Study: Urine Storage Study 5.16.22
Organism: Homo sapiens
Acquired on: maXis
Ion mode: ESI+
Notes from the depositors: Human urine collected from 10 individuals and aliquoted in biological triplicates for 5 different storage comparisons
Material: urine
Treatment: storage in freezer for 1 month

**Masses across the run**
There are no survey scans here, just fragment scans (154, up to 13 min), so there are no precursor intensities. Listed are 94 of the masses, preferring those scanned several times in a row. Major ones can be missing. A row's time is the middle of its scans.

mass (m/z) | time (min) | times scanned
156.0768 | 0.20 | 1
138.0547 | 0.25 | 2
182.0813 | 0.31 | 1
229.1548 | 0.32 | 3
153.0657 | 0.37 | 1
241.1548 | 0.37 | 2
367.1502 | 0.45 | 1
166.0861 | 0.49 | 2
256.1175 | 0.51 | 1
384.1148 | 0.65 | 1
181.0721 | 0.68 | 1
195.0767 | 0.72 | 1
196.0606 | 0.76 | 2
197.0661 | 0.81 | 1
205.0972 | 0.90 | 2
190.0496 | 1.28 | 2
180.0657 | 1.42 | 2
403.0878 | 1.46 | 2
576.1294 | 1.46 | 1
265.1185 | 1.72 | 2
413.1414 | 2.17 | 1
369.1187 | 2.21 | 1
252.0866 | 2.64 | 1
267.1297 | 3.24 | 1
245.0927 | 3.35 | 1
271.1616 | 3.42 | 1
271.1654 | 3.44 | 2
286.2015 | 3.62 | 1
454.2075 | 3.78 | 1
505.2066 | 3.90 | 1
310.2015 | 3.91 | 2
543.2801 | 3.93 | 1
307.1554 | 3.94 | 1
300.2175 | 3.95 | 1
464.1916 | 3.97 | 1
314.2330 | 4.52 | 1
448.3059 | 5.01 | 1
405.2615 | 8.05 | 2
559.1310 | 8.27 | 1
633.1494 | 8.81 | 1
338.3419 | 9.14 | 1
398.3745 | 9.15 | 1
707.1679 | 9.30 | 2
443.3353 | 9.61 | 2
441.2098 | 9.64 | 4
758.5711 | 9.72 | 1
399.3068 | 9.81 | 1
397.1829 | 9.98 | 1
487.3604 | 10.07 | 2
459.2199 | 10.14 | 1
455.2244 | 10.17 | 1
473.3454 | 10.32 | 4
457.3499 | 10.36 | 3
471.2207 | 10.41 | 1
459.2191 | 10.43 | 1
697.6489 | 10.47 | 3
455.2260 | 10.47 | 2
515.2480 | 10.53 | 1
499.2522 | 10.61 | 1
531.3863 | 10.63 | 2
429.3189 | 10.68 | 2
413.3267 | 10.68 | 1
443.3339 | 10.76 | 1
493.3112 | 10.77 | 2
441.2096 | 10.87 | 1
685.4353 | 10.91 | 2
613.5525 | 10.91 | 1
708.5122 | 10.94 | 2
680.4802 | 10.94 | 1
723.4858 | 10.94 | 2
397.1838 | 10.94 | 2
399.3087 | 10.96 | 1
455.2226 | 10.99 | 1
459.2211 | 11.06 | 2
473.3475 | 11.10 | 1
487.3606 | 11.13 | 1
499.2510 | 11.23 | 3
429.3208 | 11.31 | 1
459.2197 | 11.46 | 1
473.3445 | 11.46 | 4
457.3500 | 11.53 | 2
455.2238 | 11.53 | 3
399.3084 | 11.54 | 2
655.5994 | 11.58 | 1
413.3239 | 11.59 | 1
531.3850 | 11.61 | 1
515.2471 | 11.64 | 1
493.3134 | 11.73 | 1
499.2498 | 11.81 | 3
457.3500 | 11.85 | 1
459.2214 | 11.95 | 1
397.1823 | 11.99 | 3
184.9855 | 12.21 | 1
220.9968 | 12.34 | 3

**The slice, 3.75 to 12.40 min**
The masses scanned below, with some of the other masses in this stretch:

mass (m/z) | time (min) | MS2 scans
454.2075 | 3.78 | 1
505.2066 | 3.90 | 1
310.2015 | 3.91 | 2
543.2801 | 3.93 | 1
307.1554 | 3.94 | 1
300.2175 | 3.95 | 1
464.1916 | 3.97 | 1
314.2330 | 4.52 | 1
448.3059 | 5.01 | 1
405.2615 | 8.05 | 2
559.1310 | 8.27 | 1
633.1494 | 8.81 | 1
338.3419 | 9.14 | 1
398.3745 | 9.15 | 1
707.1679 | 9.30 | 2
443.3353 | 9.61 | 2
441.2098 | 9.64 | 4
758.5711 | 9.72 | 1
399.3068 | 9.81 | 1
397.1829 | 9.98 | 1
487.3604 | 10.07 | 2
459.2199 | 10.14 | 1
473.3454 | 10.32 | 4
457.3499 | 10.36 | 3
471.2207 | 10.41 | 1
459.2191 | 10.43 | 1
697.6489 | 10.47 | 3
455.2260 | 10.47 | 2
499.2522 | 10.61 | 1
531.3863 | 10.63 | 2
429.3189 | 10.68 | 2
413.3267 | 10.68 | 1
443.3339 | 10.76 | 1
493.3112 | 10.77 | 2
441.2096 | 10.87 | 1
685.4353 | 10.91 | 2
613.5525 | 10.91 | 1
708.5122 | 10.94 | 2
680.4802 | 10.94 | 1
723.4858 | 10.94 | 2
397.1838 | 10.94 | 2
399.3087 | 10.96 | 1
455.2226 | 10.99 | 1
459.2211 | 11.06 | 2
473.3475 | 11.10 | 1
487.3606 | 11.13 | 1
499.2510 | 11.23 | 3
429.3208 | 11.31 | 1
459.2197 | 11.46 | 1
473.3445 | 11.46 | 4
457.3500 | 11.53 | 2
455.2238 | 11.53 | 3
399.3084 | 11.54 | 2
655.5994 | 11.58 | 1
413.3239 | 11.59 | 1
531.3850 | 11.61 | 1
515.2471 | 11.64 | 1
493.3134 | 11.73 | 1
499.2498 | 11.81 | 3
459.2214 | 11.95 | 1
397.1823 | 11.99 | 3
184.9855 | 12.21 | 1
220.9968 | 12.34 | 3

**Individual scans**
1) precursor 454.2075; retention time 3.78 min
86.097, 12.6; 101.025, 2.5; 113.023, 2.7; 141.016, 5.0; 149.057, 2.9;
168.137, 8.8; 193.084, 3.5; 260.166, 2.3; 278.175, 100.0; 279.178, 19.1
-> Likely formula C22H31NO9 ([M+H]+, ion C22H32NO9+). Estimated probability 0.99.
Chance of each structure for C22H31NO9 [M+H]+: O=C(O)C1OC(Oc2cc(CCCCC(=O)N3CCCCC3)ccc2O)C(O)C(O)C1O (in silico) 0.12; O=C(O)C1OC(Oc2ccc(CCCCC(=O)N3CCCCC3)cc2O)C(O)C(O)C1O (in silico) 0.10; not listed 0.78
Peaks: 86.097: C5H12N+; 168.137: C10H18NO+; 278.175: C16H24NO3+

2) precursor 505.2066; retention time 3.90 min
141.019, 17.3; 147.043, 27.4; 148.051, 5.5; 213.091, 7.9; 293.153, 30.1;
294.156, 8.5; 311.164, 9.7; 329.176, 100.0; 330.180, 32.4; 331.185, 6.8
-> Likely formula C26H32O10 ([M+H]+, ion C26H33O10+). Estimated probability 0.92.
Peaks: 141.019: C6H5O4+; 147.043: C9H7O2+; 213.091: C14H13O2+; 293.153: C20H21O2+; 311.164: C20H23O3+; 329.176: C20H25O4+

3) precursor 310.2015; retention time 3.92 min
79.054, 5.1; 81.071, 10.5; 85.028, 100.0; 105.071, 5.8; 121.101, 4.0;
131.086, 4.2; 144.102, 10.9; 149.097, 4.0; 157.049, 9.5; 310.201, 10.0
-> Lipid: CAR 10:3 (C17H27NO4, [M+H]+).
Peaks: 79.054: C6H7+; 81.071: C6H9+; 85.028: C4H5O2+; 105.071: C8H9+; 121.101: C9H13+; 131.086: C10H11+; 144.102: C7H14NO2+; 157.049: C7H9O4+; 310.201: C17H28NO4+ precursor

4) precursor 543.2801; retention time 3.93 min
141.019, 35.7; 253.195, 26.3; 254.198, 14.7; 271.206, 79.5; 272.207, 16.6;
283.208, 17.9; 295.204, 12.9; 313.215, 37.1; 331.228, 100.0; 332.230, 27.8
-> Likely formula C27H42O11 ([M+H]+, ion C27H43O11+). Estimated probability 0.91.
Chance of each structure for C27H42O11 [M+H]+: CC12CCC(OC3OC(C(=O)O)C(O)C(O)C3O)CC1CCC1C2C(=O)CC2(C)C1CCC2(O)C(O)CO 0.23; Cortolone-3-glucuronide, CC12CC(OC3OC(C(=O)O)C(O)C(O)C3O)CCC1CCC1C2C(=O)CC2(C)C1CCC2(O)C(O)CO 0.13; CC12CCC(O)CC1CCC1C2C(O)CC2(C)C1CCC2(O)C(=O)COC1OC(C(=O)O)C(O)C(O)C1O 0.05; not listed 0.59
Peaks: 141.019: C6H5O4+; 253.195: C19H25+; 271.206: C19H27O+; 295.204: C21H27O+; 313.215: C21H29O2+; 331.228: C21H31O3+

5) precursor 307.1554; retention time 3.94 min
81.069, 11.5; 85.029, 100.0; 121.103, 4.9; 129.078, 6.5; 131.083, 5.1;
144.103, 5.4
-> Fragments with one fitting formula: 144.103 C7H14NO2+, 85.029 C4H5O2+.

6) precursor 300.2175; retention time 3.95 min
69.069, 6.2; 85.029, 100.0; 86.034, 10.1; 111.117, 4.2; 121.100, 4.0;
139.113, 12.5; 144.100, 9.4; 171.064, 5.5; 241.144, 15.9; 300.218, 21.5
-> Ion formula C16H30NO4+; adduct and structure open. Estimated probability 1.00. Likely class: Fatty Acyls.
Peaks: 69.069: C5H9+; 85.029: C4H5O2+; 111.117: C8H15+; 121.100: C9H13+; 171.064: C8H11O4+; 241.144: C13H21O4+ loss of C3H9N; 300.218: C16H30NO4+ precursor

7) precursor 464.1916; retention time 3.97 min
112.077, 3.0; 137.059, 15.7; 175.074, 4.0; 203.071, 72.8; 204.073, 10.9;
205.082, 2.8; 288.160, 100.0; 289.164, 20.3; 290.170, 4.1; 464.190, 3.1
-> Likely formula C23H29NO9 ([M+H]+, ion C23H30NO9+). Estimated probability 0.96.
Chance of each structure for C23H29NO9 [M+H]+: COc1cc(C=CC=CC(=O)N2CCCCC2)ccc1OC1OC(C(=O)O)C(O)C(O)C1O (in silico) 0.21; COc1ccc(C=CC=CC(=O)N2CCCCC2)cc1OC1OC(C(=O)O)C(O)C(O)C1O (in silico) 0.03; not listed 0.76
Peaks: 137.059: C8H9O2+; 203.071: C12H11O3+; 288.160: C17H22NO3+; 464.190: C23H30NO9+ precursor

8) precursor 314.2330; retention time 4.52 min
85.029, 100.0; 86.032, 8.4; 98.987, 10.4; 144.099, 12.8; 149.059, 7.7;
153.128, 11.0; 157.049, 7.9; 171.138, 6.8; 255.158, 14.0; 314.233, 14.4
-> Ion formula C17H32NO4+; adduct and structure open. Estimated probability 1.00.
Peaks: 85.029: C4H5O2+; 149.059: C9H9O2+; 153.128: C10H17O+; 157.049: C7H9O4+; 171.138: C10H19O2+; 255.158: C14H23O4+ loss of C3H9N; 314.233: C17H32NO4+ precursor

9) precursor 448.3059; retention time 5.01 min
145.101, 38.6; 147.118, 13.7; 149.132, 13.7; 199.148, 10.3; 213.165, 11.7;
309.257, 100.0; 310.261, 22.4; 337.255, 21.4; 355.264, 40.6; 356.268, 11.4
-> Ion formula C26H42NO5+; adduct and structure open. Estimated probability 1.00.
Peaks: 145.101: C11H13+; 149.132: C11H17+; 199.148: C15H19+; 213.165: C16H21+; 309.257: C23H33+; 337.255: C24H33O+; 355.264: C24H35O2+ loss of C2H7NO3

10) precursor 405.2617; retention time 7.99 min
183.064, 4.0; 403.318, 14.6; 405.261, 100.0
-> Ion formula probably C22H38NaO5+. This scan alone may not settle the call.

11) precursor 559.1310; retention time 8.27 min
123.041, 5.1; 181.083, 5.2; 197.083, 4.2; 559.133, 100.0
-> Reads as siloxane background ion. This scan alone may not settle the call. Estimated probability 0.93.

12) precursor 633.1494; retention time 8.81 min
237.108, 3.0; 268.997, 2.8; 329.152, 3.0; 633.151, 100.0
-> Reads as siloxane background ion. This scan alone may not settle the call. Estimated probability 0.93.

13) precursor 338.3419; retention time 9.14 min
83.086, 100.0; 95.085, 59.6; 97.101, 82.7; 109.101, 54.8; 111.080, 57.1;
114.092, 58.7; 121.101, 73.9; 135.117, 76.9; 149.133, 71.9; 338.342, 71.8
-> Ion formula C22H44NO+; adduct and structure open. Estimated probability 1.00.
Peaks: 83.086: C6H11+; 95.085: C7H11+; 97.101: C7H13+; 109.101: C8H13+; 111.080: C7H11O+; 114.092: C6H12NO+; 121.101: C9H13+; 135.117: C10H15+; 149.133: C11H17+; 338.342: C22H44NO+ precursor

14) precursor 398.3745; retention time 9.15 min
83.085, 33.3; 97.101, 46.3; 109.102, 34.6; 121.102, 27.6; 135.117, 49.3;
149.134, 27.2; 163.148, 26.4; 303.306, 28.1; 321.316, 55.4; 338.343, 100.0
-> Tentative formulas, best first: C23H48N3O2+, score 0.35. Fragments with one fitting formula: 163.148 C12H19+, 149.134 C11H17+, 135.117 C10H15+, 121.102 C9H13+, 109.102 C8H13+, 97.101 C7H13+, 83.085 C6H11+.

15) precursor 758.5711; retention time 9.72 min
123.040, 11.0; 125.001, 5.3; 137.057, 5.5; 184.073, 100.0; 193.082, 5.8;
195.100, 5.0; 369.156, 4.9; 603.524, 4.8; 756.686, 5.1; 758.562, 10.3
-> Level 3: PC 34:2 | C42H80NO8P | [M+H]+.
Peaks: 184.073: C5H15NO4P+; 195.100: C11H15O3+; 758.562: C42H81NO8P+ precursor

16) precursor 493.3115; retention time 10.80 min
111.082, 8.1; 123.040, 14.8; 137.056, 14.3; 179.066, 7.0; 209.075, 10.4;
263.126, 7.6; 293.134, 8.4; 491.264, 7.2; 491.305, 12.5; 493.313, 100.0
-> Ion formula probably C26H46NaO7+. This scan alone may not settle the call. Estimated probability 0.69.
Peaks: 137.056: C6H10NaO2+; 179.066: C8H12NaO3+; 293.134: C14H22NaO5+; 493.313: C26H46NaO7+ precursor

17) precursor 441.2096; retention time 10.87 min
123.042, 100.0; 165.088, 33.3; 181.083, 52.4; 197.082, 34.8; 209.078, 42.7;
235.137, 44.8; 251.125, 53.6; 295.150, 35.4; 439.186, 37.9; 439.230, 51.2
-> Losses from the precursor: C6H10O4 to 295.150.

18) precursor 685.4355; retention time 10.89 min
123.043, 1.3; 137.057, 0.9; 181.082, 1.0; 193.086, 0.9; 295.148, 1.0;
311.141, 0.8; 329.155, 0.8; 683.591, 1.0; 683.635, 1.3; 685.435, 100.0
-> Ion formula probably C42H63NaO4P+. This ion alone may not settle the call.

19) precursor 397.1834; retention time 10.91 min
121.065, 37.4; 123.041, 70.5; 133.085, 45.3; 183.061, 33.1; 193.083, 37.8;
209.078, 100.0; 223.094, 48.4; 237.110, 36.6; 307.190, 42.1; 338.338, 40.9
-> Ion formula probably C20H29O8+. This scan alone may not settle the call. Some main peaks are unassigned, so the spectrum may be mixed.

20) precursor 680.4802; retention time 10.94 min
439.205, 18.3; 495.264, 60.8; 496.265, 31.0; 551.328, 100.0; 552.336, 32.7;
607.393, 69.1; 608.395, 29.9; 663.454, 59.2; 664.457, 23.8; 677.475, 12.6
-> Ion formula probably C42H67NO4P+. Estimated probability 0.86.
Peaks: 439.205: C26H32O4P+; 495.264: C30H40O4P+; 496.265: C29H39NO4P+; 551.328: C34H48O4P+; 607.393: C38H56O4P+ loss of C4H11N; 663.454: C42H64O4P+ loss of NH3

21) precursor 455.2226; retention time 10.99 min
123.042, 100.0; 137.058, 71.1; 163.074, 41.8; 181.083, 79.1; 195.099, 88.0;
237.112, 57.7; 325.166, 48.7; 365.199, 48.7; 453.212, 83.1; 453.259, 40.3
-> Ion formula probably C23H31N6O2S+. This scan alone may not settle the call. Estimated probability 0.69.
Peaks: 137.058: C8H9O2+; 181.083: C6H9N6O+; 195.099: C7H11N6O+

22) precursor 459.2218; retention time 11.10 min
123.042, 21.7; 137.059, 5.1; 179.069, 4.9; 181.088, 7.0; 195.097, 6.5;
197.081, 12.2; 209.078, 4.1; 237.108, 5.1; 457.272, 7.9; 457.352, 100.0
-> Likely magnesium adduct ion: MgC16H38N3O8Cl+. This scan alone may not settle the call. Estimated probability 0.83.

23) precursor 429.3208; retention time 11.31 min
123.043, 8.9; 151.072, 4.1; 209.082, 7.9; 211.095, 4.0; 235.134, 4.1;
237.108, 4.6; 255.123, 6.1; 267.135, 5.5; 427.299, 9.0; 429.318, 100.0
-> Ion formula probably C24H45O6+. This scan alone may not settle the call.

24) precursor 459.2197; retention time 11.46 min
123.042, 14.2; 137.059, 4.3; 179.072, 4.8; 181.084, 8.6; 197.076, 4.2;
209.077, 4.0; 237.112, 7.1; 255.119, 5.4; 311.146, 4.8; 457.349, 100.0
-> Ion formula probably C20H36NaO10+. This ion alone may not settle the call. Some main peaks are unassigned, so the spectrum may be mixed.

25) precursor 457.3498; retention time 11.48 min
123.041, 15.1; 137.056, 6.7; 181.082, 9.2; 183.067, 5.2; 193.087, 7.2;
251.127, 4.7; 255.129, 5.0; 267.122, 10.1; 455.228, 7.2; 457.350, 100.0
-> Ion formula probably C26H49O6+. This scan alone may not settle the call.

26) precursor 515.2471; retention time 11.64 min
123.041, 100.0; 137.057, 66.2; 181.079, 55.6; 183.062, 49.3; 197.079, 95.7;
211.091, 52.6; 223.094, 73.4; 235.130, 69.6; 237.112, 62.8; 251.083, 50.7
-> Ion formula probably C21H35N6O9+. This spectrum alone may not be enough to confirm it. Estimated probability 0.69.
Peaks: 211.091: C6H15N2O6+; 251.083: C15H11N2O2+

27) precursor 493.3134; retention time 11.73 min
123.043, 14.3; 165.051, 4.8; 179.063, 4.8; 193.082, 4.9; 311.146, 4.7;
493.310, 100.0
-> Ion formula probably C26H46NaO7+. This scan alone may not settle the call. Estimated probability 0.69.
Peaks: 165.051: C7H10NaO3+; 193.082: C9H14NaO3+; 493.310: C26H46NaO7+ precursor

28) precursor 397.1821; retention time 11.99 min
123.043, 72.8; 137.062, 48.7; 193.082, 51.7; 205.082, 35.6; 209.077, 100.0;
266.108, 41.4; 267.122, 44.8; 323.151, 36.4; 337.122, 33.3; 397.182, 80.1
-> Likely formula C18H30O8 ([M+Na]+, ion C18H30NaO8+). This scan alone may not settle the call. Estimated probability 0.91.
Peaks: 193.082: C9H14NaO3+; 205.082: C10H14NaO3+; 209.077: C9H14NaO4+; 323.151: C17H23O6+; 337.122: C15H22NaO7+ loss of C3H8O; 397.182: C18H30NaO8+ precursor

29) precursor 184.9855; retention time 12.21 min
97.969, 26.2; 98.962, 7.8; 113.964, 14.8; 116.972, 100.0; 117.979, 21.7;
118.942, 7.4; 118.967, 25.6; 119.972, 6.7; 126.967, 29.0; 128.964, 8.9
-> Reads as inorganic or metal-containing ion. Estimated probability 0.80.

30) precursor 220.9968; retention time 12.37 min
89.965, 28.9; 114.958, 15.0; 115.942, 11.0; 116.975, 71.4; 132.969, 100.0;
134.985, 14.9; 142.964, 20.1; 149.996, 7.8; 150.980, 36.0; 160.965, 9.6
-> Reads as inorganic or metal-containing ion. Estimated probability 0.80.

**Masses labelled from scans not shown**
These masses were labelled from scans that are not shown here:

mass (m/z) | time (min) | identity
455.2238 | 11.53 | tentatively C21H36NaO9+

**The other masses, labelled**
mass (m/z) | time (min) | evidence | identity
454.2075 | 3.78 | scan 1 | probably C22H31NO9 [M+H]+
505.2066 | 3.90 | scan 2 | probably C26H32O10 [M+H]+
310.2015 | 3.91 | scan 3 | CAR 10:3, C17H27NO4 [M+H]+
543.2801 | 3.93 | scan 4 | probably C27H42O11 [M+H]+
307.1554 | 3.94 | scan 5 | unassigned
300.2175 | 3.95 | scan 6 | C16H30NO4+
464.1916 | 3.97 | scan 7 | probably C23H29NO9 [M+H]+
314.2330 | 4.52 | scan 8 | C17H32NO4+
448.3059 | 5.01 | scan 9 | C26H42NO5+
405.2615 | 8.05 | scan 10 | tentatively C22H38NaO5+
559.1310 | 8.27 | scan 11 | probably a siloxane background ion
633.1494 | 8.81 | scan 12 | probably a siloxane background ion
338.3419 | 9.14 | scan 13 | C22H44NO+
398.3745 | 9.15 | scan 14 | unassigned
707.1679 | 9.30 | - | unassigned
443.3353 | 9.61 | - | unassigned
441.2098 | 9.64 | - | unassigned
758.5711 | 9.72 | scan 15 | PC 34:2, C42H80NO8P [M+H]+
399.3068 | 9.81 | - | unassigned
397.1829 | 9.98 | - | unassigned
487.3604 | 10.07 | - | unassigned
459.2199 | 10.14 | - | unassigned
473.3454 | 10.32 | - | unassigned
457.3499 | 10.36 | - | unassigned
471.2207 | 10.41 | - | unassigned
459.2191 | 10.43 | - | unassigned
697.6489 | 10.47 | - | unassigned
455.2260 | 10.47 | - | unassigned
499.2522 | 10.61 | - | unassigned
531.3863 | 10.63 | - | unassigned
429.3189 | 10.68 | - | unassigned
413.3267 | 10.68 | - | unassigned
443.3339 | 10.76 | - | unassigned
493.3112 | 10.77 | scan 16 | tentatively C26H46NaO7+
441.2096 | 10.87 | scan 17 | unassigned
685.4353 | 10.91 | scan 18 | tentatively C42H63NaO4P+
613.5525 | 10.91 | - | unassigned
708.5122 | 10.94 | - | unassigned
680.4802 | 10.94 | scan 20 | tentatively C42H67NO4P+
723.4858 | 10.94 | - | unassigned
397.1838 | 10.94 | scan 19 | tentatively C20H29O8+ (the spectrum may be mixed)
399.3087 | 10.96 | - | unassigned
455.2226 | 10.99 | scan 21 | tentatively C23H31N6O2S+
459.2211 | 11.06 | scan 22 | probably a magnesium adduct ion
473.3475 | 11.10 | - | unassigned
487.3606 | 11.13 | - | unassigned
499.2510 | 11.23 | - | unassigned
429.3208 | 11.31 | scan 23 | tentatively C24H45O6+
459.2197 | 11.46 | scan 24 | tentatively C20H36NaO10+ (the spectrum may be mixed)
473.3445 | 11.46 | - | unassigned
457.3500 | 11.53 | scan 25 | tentatively C26H49O6+
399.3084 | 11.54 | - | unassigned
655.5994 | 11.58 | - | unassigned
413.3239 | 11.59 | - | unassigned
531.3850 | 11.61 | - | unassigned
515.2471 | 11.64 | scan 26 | tentatively C21H35N6O9+
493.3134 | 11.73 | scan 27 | tentatively C26H46NaO7+
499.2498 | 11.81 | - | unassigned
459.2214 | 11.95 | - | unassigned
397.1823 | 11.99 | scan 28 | probably C18H30O8 [M+Na]+
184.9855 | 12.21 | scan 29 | probably an inorganic or metal-containing ion
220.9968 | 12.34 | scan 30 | probably an inorganic or metal-containing ion